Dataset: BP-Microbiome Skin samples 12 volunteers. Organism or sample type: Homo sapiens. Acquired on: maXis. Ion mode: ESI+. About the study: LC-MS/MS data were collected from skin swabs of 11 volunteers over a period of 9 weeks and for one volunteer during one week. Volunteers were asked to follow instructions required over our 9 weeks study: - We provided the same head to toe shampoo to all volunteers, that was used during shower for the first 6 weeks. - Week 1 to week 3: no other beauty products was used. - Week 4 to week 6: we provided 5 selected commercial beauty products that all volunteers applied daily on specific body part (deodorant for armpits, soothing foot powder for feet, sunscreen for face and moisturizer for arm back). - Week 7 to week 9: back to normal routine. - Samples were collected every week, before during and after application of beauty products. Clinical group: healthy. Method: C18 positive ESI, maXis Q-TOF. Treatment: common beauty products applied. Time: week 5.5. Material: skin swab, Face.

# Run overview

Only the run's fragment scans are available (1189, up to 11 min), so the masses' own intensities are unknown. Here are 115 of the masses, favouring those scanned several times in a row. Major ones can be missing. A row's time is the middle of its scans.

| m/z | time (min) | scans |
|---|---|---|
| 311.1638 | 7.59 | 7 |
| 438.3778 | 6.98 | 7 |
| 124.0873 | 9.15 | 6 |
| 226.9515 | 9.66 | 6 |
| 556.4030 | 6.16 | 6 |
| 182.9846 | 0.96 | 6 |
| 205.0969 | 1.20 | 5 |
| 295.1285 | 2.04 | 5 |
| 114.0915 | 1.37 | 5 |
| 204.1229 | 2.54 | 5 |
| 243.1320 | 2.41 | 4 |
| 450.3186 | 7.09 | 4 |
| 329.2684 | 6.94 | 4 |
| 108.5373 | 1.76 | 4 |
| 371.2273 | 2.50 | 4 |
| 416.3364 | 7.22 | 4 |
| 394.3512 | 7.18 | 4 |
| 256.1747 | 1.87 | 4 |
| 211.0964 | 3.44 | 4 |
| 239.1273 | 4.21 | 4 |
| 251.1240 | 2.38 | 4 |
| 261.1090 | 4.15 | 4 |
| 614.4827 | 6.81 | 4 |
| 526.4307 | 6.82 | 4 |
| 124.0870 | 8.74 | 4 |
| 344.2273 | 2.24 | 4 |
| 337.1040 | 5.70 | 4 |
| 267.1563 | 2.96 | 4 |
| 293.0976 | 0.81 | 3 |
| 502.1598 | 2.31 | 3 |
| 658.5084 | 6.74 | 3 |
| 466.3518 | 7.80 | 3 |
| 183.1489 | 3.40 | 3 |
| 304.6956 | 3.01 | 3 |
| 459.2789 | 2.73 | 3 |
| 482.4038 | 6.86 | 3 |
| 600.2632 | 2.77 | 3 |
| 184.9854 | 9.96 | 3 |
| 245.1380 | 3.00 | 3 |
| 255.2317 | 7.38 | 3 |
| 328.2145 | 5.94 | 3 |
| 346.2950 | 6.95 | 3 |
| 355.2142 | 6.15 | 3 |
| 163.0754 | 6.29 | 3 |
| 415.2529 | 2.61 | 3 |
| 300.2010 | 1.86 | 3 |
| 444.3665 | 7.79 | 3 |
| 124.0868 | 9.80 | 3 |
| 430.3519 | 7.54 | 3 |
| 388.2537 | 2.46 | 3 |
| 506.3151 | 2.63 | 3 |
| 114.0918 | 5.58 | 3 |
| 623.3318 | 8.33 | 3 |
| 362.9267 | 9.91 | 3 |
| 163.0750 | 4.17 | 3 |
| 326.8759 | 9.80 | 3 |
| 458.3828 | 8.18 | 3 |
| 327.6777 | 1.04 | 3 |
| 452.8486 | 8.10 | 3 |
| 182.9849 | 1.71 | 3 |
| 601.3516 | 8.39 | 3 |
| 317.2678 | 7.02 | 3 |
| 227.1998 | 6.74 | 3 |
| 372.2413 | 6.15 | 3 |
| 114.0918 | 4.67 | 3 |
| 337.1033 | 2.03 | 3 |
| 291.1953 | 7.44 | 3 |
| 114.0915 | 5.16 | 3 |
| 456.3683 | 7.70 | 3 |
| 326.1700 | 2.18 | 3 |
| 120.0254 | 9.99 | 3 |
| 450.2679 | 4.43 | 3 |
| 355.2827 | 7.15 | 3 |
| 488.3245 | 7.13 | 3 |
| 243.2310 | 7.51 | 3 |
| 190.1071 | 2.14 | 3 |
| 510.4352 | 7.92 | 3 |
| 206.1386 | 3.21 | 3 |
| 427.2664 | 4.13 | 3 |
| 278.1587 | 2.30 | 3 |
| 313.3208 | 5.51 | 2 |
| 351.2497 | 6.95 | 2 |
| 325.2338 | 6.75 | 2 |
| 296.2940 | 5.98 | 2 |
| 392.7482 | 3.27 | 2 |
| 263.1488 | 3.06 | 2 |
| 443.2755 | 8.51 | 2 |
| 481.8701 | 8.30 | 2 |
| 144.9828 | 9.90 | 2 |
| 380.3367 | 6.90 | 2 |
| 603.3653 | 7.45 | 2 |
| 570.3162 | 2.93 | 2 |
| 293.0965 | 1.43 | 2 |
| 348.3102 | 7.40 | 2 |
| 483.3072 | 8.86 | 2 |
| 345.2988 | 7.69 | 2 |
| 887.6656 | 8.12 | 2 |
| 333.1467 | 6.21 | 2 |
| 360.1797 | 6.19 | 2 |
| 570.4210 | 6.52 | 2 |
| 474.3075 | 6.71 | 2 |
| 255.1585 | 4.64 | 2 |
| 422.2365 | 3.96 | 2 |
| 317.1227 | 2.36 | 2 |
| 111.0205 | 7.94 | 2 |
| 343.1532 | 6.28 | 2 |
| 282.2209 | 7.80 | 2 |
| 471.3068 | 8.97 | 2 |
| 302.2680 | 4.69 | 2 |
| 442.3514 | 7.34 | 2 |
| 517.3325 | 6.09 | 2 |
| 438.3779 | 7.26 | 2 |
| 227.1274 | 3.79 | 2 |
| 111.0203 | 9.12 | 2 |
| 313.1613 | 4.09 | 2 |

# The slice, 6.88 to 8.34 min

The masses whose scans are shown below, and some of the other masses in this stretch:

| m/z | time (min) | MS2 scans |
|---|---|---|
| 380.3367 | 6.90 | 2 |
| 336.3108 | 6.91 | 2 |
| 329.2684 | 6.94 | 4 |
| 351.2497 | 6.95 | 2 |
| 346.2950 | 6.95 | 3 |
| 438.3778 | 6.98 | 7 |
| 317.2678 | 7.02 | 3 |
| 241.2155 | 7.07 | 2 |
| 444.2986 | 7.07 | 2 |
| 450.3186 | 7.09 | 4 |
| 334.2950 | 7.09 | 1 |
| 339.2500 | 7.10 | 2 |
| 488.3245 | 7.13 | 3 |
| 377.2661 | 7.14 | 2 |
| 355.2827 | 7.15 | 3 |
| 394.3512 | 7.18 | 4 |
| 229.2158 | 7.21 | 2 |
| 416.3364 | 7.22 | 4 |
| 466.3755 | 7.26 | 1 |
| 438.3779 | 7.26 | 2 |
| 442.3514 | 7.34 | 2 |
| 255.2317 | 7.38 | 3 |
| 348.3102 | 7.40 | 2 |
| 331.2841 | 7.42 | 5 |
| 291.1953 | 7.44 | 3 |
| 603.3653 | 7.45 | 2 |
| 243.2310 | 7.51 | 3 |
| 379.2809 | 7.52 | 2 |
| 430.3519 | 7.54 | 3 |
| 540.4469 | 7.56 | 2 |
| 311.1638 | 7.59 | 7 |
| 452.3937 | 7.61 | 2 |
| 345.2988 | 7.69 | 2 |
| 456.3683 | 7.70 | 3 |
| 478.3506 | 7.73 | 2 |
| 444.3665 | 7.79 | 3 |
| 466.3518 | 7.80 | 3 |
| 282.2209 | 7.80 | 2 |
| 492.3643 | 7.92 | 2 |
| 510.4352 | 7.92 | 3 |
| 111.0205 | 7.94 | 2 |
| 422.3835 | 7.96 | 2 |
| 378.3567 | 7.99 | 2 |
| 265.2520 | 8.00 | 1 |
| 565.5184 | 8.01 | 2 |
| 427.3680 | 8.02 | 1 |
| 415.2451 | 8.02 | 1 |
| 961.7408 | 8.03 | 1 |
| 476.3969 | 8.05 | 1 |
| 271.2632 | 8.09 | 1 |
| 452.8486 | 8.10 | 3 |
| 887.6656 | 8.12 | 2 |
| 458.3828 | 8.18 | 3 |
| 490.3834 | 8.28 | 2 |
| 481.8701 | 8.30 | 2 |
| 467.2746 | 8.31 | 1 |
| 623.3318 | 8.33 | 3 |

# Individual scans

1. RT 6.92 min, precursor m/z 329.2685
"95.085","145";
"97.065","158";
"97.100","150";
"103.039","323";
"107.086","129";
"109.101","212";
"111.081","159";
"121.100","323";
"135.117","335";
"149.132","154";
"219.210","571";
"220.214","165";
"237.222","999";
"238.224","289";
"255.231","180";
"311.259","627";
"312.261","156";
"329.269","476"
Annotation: Composition C19H37O4+; not identified further.
Annotated peaks: m/z 95.085 C7H11+; m/z 97.065 C6H9O+; m/z 97.100 C7H13+; m/z 103.039 C4H7O3+; m/z 107.086 C8H11+; m/z 109.101 C8H13+; m/z 111.081 C7H11O+; m/z 121.100 C9H13+; m/z 135.117 C10H15+; m/z 149.132 C11H17+; m/z 219.210 C16H27+; m/z 237.222 C16H29O+ (C3H8O3 lost); m/z 255.231 C16H31O2+ (C3H6O2 lost); m/z 311.259 C19H35O3+ (H2O lost); m/z 329.269 C19H37O4+ (precursor)

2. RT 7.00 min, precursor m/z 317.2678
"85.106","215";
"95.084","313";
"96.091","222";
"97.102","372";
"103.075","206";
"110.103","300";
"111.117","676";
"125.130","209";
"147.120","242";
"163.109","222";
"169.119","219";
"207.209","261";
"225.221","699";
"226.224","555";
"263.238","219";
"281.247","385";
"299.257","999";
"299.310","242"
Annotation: Composition C18H37O4+; not identified further.
Annotated peaks: m/z 95.084 C7H11+; m/z 97.102 C7H13+; m/z 103.075 C5H11O2+; m/z 111.117 C8H15+; m/z 207.209 C15H27+; m/z 225.221 C15H29O+ (C3H8O3 lost); m/z 263.238 C18H31O+ (3 H2O lost); m/z 281.247 C18H33O2+ (2 H2O lost); m/z 299.257 C18H35O3+ (H2O lost)

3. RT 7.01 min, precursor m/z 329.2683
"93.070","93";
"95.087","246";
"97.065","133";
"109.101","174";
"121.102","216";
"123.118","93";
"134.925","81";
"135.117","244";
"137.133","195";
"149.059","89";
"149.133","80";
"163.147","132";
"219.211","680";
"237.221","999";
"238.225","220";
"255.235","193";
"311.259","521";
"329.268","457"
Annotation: Composition C19H37O4+; not identified further.
Annotated peaks: m/z 93.070 C7H9+; m/z 97.065 C6H9O+; m/z 109.101 C8H13+; m/z 121.102 C9H13+; m/z 135.117 C10H15+; m/z 137.133 C10H17+ (C9H20O4 lost); m/z 149.133 C11H17+; m/z 163.147 C12H19+; m/z 219.211 C16H27+; m/z 237.221 C16H29O+ (C3H8O3 lost); m/z 311.259 C19H35O3+ (H2O lost); m/z 329.268 C19H37O4+ (precursor)

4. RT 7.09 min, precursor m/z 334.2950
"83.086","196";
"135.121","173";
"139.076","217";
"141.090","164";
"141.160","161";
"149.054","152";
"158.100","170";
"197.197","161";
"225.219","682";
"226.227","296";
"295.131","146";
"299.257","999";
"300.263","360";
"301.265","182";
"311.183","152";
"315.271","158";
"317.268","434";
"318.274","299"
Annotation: Tentatively the lipid MG 15:0 (C18H36O4, [M+NH4]+).
Annotated peaks: m/z 83.086 C6H11+; m/z 139.076 C8H11O2+; m/z 141.090 C8H13O2+; m/z 225.219 C15H29O+; m/z 299.257 C18H35O3+ (H2O + NH3 lost); m/z 317.268 C18H37O4+ (NH3 lost)

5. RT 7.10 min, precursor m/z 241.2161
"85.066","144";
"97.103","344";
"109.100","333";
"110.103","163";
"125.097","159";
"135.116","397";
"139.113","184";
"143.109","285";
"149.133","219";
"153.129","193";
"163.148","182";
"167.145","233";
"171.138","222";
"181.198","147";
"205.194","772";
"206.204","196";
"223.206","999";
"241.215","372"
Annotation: Composition C15H29O2+; not identified further.
Annotated peaks: m/z 85.066 C5H9O+ (C10H20O lost); m/z 97.103 C7H13+ (C8H16O2 lost); m/z 109.100 C8H13+ (C7H16O2 lost); m/z 125.097 C8H13O+ (C7H16O lost); m/z 163.148 C12H19+; m/z 171.138 C10H19O2+ (C5H10 lost); m/z 205.194 C15H25+ (2 H2O lost); m/z 223.206 C15H27O+ (H2O lost); m/z 241.215 C15H29O2+ (precursor)

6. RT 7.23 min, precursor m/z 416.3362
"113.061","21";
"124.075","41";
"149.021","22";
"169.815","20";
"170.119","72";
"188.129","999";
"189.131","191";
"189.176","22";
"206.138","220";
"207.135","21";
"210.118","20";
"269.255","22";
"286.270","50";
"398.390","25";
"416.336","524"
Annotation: Composition C21H47NNaO5+; not identified further. This ion alone may not settle the call.
Annotated peaks: m/z 124.075 C7H10NO+; m/z 170.119 C9H16NO2+; m/z 188.129 C9H18NO3+; m/z 206.138 C9H20NO4+; m/z 416.336 C21H47NNaO5+ (precursor)

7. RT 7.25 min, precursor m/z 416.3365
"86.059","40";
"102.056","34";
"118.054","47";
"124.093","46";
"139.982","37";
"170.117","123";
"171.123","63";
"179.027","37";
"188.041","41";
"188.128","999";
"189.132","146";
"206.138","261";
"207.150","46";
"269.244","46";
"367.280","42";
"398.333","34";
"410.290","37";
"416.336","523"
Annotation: Composition C21H47NNaO5+; not identified further. This ion alone may not settle the call.
Annotated peaks: m/z 170.117 C9H16NO2+; m/z 188.128 C9H18NO3+; m/z 206.138 C9H20NO4+; m/z 416.336 C21H47NNaO5+ (precursor)

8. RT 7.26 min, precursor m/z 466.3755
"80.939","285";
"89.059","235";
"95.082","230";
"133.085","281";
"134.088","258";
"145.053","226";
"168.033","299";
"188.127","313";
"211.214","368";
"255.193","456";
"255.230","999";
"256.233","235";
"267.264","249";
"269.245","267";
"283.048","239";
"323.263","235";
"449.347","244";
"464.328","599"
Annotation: Composition C24H52NO7+; not identified further. A better scan would help confirm this. Some main peaks are unassigned, so the spectrum may be mixed.

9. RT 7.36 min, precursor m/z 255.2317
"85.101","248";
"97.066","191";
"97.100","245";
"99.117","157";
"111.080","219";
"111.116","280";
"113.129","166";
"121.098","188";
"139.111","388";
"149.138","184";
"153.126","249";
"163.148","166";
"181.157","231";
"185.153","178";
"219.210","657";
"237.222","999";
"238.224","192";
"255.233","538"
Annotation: Composition C16H31O2+; not identified further.
Annotated peaks: m/z 85.101 C6H13+ (C10H18O2 lost); m/z 97.100 C7H13+ (C9H18O2 lost); m/z 99.117 C7H15+ (C9H16O2 lost); m/z 111.080 C7H11O+ (C9H20O lost); m/z 111.116 C8H15+ (C8H16O2 lost); m/z 139.111 C9H15O+ (C7H16O lost); m/z 153.126 C10H17O+ (C6H14O lost); m/z 181.157 C12H21O+ (C4H10O lost); m/z 185.153 C11H21O2+ (C5H10 lost); m/z 219.210 C16H27+ (2 H2O lost); m/z 237.222 C16H29O+ (H2O lost); m/z 255.233 C16H31O2+ (precursor)

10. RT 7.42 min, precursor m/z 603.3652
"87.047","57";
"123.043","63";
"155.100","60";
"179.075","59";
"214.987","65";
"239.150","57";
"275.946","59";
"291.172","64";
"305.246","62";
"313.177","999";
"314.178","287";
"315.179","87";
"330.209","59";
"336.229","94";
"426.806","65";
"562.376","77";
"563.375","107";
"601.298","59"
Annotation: Composition C36H52NaO6+; not identified further. A better scan would help confirm this.
Annotated peaks: m/z 123.043 C7H7O2+; m/z 239.150 C10H23O6+

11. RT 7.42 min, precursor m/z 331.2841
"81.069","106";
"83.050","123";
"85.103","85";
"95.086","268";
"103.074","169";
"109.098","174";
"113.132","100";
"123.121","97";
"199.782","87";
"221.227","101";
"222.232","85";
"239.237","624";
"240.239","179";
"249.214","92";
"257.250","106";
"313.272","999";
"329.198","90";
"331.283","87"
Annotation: C19H38O4, [M+H]+: MG 16:0 or an isomer (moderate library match). Could also be Ceratodictyol. Class: monoacylglycerol.
Annotated peaks: m/z 81.069 C6H9+; m/z 95.086 C7H11+; m/z 221.227 C16H29+; m/z 239.237 C16H31O+ (C3H8O3 lost); m/z 313.272 C19H37O3+ (H2O lost); m/z 331.283 C19H39O4+ (precursor)

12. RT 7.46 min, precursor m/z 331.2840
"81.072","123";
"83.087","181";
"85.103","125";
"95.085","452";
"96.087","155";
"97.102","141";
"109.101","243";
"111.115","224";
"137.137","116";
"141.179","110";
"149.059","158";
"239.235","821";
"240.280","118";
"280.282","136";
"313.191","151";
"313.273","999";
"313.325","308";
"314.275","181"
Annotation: Composition C19H39O4+; not identified further.
Annotated peaks: m/z 95.085 C7H11+; m/z 97.102 C7H13+; m/z 109.101 C8H13+; m/z 111.115 C8H15+; m/z 239.235 C16H31O+ (C3H8O3 lost); m/z 313.273 C19H37O3+ (H2O lost)

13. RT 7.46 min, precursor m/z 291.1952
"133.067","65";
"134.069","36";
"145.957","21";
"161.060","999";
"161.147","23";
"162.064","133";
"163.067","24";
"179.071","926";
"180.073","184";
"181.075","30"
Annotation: [M+H]+ of C18H26O3; a weak lead is Octinoxate, CCCCC(CC)COC(=O)C=Cc1ccc(OC)cc1 or something close to it. Class: Cinnamic acids and derivatives. A better scan would help confirm this.
Structure candidates for C18H26O3 [M+H]+, most likely first: Octinoxate, CCCCC(CC)COC(=O)C=Cc1ccc(OC)cc1, p=0.30; other, p=0.70
Annotated peaks: m/z 161.060 C10H9O2+ (C8H18O lost); m/z 179.071 C10H11O3+ (C8H16 lost)

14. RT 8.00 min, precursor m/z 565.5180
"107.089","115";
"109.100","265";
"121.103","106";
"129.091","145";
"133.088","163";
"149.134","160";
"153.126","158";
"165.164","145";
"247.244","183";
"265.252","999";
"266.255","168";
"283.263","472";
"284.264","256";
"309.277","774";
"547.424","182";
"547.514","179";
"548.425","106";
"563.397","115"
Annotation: Ion formula probably C36H69O4+.
Annotated peaks: m/z 109.100 C8H13+; m/z 129.091 C7H13O2+; m/z 149.134 C11H17+; m/z 153.126 C10H17O+; m/z 165.164 C12H21+; m/z 247.244 C18H31+; m/z 265.252 C18H33O+; m/z 283.263 C18H35O2+; m/z 309.277 C20H37O2+

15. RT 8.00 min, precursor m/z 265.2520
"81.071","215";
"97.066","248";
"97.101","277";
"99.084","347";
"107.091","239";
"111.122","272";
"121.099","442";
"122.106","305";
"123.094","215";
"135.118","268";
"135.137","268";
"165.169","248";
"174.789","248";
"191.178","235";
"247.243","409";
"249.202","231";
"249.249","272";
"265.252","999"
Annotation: Composition C18H33O+; not identified further. Some main peaks are unassigned, so the spectrum may be mixed.

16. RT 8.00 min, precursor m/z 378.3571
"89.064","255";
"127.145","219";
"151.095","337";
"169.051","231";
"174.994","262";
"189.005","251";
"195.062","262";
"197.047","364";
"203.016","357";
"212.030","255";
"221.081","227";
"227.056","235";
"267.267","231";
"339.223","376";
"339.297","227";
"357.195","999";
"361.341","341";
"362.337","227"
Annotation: Ion formula probably C21H48NO4+. A better scan would help confirm this. Some main peaks are unassigned, so the spectrum may be mixed.

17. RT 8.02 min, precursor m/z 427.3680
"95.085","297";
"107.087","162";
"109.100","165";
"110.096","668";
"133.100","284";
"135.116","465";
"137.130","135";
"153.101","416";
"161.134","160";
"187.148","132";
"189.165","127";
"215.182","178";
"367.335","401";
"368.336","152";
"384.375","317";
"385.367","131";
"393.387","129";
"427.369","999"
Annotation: Formula candidates: C28H47N2O+, score 0.54. The first would be C28H46N2O as [M+H]+. Under C28H47N2O+: assigned ions: 367.335 C27H43+, 189.165 C14H21+, 187.148 C14H19+, 161.134 C12H17+, 153.101 C8H13N2O+, 135.116 C10H15+, 133.100 C10H13+, 110.096 C7H12N+, 109.100 C8H13+, 107.087 C8H11+, 95.085 C7H11+.

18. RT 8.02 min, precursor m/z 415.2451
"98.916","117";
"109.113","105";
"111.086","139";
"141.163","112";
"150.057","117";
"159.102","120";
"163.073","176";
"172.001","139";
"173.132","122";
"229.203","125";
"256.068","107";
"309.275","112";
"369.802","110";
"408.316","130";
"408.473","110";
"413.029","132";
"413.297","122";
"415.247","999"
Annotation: Ion formula probably C23H36NaO5+. This ion alone may not settle the call.

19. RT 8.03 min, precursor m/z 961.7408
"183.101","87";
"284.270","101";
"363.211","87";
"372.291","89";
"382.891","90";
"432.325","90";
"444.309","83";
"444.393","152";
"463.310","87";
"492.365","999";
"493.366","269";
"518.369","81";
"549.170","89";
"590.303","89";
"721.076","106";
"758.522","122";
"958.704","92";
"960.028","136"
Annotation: Likely formula C27H51NO5 ([2M+Na]+, ion C54H102N2NaO10+). Class: Fatty Acyls. This ion alone may not settle the call.
Annotated peaks: m/z 183.101 C10H15O3+; m/z 372.291 C24H38NO2+

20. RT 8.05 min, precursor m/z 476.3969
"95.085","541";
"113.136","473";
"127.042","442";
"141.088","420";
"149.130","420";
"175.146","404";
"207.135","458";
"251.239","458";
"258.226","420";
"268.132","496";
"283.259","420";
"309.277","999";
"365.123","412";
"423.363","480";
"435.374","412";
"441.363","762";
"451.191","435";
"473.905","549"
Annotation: Ion formula probably C26H54NO6+. A better scan would help confirm this. Some main peaks are unassigned, so the spectrum may be mixed.

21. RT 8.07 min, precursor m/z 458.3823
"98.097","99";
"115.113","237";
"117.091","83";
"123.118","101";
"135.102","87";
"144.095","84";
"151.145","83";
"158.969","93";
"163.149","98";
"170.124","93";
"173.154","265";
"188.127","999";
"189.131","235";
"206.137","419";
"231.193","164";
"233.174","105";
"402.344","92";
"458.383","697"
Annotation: By mass alone: 163.149 C12H19+, 123.118 C9H15+, 98.097 C6H12N+. Formula candidates: C26H52NO5+, score 0.42.

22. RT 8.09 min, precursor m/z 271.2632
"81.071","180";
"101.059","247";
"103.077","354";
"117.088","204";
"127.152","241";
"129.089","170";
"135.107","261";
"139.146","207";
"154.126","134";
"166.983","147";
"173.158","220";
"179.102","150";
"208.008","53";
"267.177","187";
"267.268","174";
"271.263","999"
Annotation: Ion formula probably C17H35O2+. Some main peaks are unassigned, so the spectrum may be mixed.

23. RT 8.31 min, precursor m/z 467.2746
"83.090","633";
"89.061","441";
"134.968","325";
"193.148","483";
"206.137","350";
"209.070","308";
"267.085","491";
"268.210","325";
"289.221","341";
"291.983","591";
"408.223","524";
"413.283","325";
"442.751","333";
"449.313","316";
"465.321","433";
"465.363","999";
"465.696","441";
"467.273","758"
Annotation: By mass alone: 89.061 C4H9O2+.

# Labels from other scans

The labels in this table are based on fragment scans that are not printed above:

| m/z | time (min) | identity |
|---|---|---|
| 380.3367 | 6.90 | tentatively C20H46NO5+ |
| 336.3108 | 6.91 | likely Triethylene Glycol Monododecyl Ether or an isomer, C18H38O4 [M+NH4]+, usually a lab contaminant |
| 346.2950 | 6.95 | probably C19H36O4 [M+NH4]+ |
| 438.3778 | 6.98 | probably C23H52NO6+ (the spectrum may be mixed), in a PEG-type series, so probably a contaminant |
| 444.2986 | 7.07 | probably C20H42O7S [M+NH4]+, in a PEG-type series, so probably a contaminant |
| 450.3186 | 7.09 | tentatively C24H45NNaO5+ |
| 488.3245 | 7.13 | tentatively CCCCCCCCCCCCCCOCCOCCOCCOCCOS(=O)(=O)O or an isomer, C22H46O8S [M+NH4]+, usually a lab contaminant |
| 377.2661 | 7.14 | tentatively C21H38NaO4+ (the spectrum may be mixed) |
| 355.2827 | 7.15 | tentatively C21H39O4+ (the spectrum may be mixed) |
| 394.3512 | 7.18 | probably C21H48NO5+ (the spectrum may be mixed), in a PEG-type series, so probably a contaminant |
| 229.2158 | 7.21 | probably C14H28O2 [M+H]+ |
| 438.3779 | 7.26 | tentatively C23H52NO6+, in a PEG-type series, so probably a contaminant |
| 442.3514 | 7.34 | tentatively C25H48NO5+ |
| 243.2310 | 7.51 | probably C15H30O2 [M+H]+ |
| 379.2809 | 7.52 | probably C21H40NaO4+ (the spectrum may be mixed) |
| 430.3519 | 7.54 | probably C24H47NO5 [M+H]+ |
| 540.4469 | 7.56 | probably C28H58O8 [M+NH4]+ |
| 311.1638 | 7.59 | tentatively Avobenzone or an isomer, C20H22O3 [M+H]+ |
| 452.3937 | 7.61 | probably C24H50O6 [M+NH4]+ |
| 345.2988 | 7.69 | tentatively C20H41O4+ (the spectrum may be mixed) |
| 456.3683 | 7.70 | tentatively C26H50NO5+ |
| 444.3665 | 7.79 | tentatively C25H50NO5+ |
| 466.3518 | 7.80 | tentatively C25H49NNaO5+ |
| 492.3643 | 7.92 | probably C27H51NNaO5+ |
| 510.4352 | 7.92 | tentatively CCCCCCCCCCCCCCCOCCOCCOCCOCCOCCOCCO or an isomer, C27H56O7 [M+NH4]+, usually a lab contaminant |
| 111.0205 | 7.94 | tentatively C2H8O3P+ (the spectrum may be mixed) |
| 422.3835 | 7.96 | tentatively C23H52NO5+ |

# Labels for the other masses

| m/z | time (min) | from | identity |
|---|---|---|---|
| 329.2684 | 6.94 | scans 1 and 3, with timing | probably [M+H]+ of the molecule that gives 346.2950 (C19H36O4) |
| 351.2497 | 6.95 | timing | probably [M+Na]+ of the molecule that gives 346.2950 (C19H36O4) |
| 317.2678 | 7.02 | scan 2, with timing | probably [M+H]+ of the molecule that gives 334.2950 (tentatively MG 15:0) |
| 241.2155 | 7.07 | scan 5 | C15H29O2+ |
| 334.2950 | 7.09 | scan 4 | tentatively MG 15:0, C18H36O4 [M+NH4]+ |
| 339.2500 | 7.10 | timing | probably [M+Na]+ of the molecule that gives 334.2950 (tentatively MG 15:0) |
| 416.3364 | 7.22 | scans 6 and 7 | probably C21H47NNaO5+ |
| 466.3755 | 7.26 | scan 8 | probably C24H52NO7+ (the spectrum may be mixed) |
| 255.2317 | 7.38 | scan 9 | C16H31O2+ |
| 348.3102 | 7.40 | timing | probably [M+NH4]+ of the molecule that gives 331.2841 (tentatively MG 16:0 or an isomer) |
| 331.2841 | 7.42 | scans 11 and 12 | tentatively MG 16:0 or an isomer, C19H38O4 [M+H]+ |
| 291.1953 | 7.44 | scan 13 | tentatively Octinoxate or an isomer, C18H26O3 [M+H]+, usually a lab contaminant |
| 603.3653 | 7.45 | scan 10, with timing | probably [2M+Na]+ of the molecule that gives 291.1953 (tentatively Octinoxate or an isomer), usually a lab contaminant |
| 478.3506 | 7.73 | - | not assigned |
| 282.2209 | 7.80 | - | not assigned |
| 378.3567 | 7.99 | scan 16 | tentatively C21H48NO4+ (the spectrum may be mixed) |
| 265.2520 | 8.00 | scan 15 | probably C18H33O+ (the spectrum may be mixed) |
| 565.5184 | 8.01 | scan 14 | tentatively C36H69O4+ |
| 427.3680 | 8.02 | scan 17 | not assigned |
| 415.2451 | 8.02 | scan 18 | tentatively C23H36NaO5+ |
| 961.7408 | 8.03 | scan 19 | probably C27H51NO5 [2M+Na]+ |
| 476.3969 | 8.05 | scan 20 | tentatively C26H54NO6+ (the spectrum may be mixed) |
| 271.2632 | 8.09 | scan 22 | tentatively C17H35O2+ (the spectrum may be mixed) |
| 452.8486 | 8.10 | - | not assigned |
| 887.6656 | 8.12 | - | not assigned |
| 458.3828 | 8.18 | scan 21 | not assigned |
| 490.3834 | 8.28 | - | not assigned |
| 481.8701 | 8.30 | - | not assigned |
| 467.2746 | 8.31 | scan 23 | not assigned |
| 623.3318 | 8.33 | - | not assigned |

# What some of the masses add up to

- At 6.95 min, 3 masses probably come from one molecule, C19H36O4: 346.2950 [M+NH4]+, 329.2684 [M+H]+ and 351.2497 [M+Na]+.
- At 7.09 min, 3 masses probably come from one molecule, tentatively MG 15:0 (C18H36O4): 334.2950 [M+NH4]+, 317.2678 [M+H]+ and 339.2500 [M+Na]+.
- At 7.42 min, 2 masses probably come from one molecule, tentatively MG 16:0 or an isomer (C19H38O4): 331.2841 [M+H]+ and 348.3102 [M+NH4]+.
- At 7.44 min, 2 masses probably come from one molecule, tentatively Octinoxate or an isomer (C18H26O3), usually a lab contaminant: 291.1953 [M+H]+ and 603.3653 [2M+Na]+.